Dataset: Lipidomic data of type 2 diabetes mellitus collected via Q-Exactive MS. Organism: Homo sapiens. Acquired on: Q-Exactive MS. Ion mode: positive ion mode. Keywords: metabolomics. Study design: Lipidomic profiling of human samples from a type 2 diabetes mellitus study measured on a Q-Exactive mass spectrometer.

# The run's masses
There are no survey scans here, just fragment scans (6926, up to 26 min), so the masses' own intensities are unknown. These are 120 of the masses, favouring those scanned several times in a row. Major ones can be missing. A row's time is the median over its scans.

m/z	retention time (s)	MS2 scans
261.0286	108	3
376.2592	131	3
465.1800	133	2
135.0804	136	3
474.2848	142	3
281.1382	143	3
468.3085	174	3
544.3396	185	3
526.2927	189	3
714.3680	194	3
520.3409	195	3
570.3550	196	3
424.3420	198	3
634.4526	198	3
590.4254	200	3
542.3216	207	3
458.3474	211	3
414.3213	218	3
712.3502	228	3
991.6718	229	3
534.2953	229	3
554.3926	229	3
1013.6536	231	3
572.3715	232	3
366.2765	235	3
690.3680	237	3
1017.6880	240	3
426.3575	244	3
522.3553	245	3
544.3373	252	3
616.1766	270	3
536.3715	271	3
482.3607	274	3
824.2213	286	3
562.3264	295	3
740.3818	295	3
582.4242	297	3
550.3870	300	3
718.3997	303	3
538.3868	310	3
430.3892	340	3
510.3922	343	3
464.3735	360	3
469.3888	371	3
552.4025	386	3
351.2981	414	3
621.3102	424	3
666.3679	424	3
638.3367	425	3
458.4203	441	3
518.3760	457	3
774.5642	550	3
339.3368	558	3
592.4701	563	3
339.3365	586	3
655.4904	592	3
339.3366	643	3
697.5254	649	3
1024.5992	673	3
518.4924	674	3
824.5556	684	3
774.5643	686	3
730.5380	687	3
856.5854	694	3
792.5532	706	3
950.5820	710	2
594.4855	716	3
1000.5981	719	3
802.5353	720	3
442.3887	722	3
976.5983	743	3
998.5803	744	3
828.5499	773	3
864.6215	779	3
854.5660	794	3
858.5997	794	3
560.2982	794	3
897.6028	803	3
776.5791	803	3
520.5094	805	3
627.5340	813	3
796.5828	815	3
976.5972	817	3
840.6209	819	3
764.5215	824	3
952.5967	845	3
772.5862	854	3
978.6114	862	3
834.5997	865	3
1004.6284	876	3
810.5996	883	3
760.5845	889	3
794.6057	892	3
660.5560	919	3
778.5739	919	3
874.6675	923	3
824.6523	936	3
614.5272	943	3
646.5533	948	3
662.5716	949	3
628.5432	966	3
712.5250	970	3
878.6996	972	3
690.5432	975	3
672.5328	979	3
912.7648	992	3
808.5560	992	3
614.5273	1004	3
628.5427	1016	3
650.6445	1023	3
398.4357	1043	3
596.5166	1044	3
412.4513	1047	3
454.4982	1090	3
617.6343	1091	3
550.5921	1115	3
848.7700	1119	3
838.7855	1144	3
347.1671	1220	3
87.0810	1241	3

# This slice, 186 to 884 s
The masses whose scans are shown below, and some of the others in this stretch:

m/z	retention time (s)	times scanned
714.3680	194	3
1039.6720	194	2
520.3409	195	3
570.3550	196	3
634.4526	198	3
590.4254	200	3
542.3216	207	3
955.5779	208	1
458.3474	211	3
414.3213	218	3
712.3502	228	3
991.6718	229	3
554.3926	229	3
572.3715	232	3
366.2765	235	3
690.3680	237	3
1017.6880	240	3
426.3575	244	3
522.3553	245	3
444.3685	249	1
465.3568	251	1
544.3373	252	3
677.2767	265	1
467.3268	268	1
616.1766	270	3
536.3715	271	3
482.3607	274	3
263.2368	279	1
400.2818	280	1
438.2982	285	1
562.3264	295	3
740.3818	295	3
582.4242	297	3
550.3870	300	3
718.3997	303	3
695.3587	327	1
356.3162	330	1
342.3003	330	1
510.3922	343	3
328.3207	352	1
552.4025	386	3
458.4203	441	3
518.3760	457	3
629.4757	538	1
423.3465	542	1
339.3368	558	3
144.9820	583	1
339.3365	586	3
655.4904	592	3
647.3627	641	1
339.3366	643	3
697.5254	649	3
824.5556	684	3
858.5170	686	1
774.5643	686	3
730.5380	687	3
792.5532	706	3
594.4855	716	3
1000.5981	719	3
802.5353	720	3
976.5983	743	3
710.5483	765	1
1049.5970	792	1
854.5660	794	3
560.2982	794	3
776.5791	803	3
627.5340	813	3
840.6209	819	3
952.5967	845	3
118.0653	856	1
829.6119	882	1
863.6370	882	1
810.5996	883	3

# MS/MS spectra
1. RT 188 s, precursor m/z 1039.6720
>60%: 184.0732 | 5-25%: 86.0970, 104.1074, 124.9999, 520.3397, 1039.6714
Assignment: Ion formula probably C52H101N2O14P2+. Likely class: Glycerophospholipids.

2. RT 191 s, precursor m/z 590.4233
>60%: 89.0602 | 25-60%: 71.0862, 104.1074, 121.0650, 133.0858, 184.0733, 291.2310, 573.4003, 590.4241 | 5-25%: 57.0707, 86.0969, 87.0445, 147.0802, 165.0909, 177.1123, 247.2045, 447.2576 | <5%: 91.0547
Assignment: Candidate ion formulas, none certain: C29H61NNaO9+, score 0.35. Small ions: 133.0858 C6H13O3+, 121.0650 C8H9O+, 104.1074 C5H14NO+, 89.0602 C4H9O2+, 71.0862 C5H11+.

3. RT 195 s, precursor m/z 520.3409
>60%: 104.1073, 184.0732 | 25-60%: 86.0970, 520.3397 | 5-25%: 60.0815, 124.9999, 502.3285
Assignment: LPC 18:2, C26H50NO7P, [M+H]+; lysophosphatidylcholine by its class-specific fragments.

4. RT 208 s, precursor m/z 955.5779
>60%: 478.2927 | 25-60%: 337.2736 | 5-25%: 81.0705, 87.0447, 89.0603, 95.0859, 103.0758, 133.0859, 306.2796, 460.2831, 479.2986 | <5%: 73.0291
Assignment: Ion formula probably C46H89N2O14P2+. Likely class: Glycerophospholipids.

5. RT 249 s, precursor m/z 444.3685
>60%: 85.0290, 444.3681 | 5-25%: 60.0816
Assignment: acylcarnitine; CAR 18:0;O; C25H49NO5; [M+H]+.

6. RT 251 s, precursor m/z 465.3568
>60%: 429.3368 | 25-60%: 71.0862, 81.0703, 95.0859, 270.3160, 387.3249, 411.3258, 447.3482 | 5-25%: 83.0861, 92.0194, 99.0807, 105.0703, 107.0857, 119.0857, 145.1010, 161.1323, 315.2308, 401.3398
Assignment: Composition C28H49O5+; not identified further.

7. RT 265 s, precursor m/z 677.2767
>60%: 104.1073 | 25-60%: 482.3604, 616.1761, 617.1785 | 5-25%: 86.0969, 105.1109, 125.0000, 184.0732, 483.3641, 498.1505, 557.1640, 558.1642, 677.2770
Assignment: Small ions: 104.1073 C5H14NO+, 86.0969 C5H12N+.

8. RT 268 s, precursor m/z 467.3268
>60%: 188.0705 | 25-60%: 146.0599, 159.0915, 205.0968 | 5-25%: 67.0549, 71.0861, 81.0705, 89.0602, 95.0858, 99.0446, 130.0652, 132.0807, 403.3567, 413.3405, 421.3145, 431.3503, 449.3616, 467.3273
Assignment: C29H43N2O3+; most likely C29H42N2O3 as [M+H]+. No structure assigned. Likely class: Carboxylic acids and derivatives.

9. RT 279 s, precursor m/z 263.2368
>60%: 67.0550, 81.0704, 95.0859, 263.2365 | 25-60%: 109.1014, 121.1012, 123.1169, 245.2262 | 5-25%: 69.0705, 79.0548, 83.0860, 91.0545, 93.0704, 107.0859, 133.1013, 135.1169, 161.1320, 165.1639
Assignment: Composition C18H31O+; not identified further. Likely class: Fatty Acyls.

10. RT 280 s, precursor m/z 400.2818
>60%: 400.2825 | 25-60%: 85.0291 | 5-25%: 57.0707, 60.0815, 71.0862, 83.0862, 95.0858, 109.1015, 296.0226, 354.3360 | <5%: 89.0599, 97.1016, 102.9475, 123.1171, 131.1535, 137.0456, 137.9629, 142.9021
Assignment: Composition C23H39NNaO3+; not identified further. Likely class: Carboxylic acids and derivatives. This ion alone may not settle the call.

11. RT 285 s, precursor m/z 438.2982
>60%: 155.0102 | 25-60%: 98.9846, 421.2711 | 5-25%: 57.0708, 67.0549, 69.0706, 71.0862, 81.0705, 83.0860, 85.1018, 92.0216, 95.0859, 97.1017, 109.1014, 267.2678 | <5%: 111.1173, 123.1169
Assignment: Composition C21H45NO6P+; not identified further.
Possible structures for C21H41O6P [M+NH4]+ (probability):
0.45 CPA(18:0/0:0), CCCCCCCCCCCCCCCCCC(=O)OCC1COP(=O)(O)O1
0.03 CCCCCCCC=CCCCCCCCCC1OCC(COP(=O)(O)O)O1
0.52 none of these

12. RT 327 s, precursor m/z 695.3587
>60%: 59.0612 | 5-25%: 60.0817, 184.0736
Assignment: Ion formula probably C35H57N2O8P2+. This ion alone may not settle the call.

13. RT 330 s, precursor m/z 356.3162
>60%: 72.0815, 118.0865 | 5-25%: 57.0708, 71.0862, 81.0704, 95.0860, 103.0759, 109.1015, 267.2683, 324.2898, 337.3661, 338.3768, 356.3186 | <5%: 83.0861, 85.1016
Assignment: C21H42NO3+; most likely C21H41NO3 as [M+H]+. No structure assigned. Likely class: Carboxylic acids and derivatives.

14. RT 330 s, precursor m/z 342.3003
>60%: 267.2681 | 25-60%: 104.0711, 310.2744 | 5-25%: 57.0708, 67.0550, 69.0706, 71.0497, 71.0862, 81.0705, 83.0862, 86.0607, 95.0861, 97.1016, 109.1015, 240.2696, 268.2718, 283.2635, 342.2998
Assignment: Composition C20H40NO3+; not identified further.

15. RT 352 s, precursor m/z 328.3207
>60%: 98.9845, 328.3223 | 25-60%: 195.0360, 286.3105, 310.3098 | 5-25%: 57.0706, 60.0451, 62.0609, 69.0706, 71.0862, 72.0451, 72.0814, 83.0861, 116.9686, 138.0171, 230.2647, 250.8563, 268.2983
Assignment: Composition C20H42NO2+; not identified further.

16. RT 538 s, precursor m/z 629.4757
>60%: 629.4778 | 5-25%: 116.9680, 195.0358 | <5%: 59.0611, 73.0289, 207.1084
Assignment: Ion formula probably C37H66NaO6+. This ion alone may not settle the call.

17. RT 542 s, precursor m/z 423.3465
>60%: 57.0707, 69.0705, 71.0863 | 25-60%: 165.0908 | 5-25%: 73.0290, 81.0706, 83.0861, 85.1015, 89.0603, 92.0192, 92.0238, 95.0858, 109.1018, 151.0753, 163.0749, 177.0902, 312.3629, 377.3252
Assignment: Ion formula probably C26H47O4+.

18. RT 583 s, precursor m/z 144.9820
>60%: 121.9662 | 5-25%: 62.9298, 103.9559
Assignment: Likely inorganic or metal-containing ion.

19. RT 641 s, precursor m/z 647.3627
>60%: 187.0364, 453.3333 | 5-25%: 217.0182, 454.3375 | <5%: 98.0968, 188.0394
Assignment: Candidate ion formulas, none certain: C31H52N4NaO9+, score 0.09.

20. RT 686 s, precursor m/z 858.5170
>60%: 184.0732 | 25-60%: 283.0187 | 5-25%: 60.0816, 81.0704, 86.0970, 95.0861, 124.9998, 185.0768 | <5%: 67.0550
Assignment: Small ions: 95.0861 C7H11+, 86.0970 C5H12N+, 81.0704 C6H9+.

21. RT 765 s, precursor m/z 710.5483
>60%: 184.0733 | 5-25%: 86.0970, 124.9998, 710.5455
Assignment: C41H77NO6P+; most likely C41H78NO7P as [M+H-H2O]+. No structure assigned.

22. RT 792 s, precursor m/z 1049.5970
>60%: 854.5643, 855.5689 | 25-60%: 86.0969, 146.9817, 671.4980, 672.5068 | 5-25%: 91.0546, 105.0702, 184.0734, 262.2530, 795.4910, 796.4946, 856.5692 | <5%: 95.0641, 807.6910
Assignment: Small ions: 105.0702 C8H9+, 91.0546 C7H7+, 86.0969 C5H12N+.

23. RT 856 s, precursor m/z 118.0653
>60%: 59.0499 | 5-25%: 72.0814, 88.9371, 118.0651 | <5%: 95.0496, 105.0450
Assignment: Ion formula probably C8H8N+. The call may need more than this one scan. Much of the strong signal is not assigned to this ion.

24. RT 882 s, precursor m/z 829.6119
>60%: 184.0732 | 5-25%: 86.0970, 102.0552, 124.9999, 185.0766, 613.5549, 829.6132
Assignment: Small ions: 102.0552 C4H8NO2+, 86.0970 C5H12N+.

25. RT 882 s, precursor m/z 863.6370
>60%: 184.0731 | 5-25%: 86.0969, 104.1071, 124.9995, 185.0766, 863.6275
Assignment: Small ions: 104.1071 C5H14NO+, 86.0969 C5H12N+.

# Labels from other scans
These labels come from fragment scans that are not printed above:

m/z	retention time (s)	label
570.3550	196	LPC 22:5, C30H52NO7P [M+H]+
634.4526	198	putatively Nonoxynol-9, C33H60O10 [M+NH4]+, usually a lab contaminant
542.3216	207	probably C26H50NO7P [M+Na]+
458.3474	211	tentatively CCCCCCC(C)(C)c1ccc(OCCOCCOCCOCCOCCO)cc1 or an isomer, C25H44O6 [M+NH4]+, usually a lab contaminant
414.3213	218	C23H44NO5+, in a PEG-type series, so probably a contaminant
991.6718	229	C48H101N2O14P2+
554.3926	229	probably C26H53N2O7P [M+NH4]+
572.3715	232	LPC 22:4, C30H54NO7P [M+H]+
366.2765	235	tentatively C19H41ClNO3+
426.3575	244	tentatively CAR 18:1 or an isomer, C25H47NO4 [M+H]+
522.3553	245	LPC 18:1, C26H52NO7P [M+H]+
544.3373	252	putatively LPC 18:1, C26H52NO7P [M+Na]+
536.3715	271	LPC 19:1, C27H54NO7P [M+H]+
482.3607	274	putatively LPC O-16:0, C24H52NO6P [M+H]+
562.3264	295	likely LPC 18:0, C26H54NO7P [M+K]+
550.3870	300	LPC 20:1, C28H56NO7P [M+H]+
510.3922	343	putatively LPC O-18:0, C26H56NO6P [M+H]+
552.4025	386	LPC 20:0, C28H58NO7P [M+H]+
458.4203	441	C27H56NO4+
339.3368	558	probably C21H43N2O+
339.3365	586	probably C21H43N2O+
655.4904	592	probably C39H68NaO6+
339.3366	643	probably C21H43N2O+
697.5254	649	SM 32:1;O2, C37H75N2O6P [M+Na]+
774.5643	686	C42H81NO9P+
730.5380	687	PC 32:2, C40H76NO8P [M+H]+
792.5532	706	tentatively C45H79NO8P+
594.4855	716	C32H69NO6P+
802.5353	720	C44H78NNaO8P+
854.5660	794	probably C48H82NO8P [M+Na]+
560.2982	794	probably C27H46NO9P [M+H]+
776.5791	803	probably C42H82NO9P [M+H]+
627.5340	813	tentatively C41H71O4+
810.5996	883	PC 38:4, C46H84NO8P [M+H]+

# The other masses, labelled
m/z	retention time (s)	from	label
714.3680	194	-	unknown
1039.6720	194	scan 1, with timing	probably [2M+H]+ of the molecule that gives 520.3409 (LPC 18:2)
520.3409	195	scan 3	LPC 18:2, C26H50NO7P [M+H]+
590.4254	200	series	likely an ethoxylated polymer, in a series 44.026 Da apart in neutral mass
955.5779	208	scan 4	tentatively C46H89N2O14P2+
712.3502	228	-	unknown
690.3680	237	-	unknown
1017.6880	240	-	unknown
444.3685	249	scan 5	CAR 18:0;O, C25H49NO5 [M+H]+
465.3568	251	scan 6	C28H49O5+
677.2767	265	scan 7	unknown
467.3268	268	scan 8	probably C29H42N2O3 [M+H]+
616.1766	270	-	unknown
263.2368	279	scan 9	C18H31O+
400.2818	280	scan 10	probably C23H39NNaO3+
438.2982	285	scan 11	C21H45NO6P+
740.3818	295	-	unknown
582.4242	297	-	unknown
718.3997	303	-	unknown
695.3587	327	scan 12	tentatively C35H57N2O8P2+
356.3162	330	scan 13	probably C21H41NO3 [M+H]+
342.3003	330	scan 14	C20H40NO3+
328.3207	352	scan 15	probably C20H42NO2+
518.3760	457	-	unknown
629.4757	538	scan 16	tentatively C37H66NaO6+
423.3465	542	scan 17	tentatively C26H47O4+
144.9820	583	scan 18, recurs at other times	probably an inorganic or metal-containing ion (perhaps background, or a peak's tail)
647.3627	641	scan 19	unknown
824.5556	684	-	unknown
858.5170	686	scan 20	unknown
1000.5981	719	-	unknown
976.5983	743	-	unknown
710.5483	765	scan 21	probably C41H78NO7P [M+H-H2O]+
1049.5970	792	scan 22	unknown
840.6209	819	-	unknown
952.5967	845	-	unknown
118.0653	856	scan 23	tentatively C8H8N+ (the spectrum may be mixed)
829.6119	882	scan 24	unknown
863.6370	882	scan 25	unknown

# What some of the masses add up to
- At 195 s, 2 masses probably come from one molecule, LPC 18:2 (C26H50NO7P): 520.3409 [M+H]+ and 1039.6720 [2M+H]+.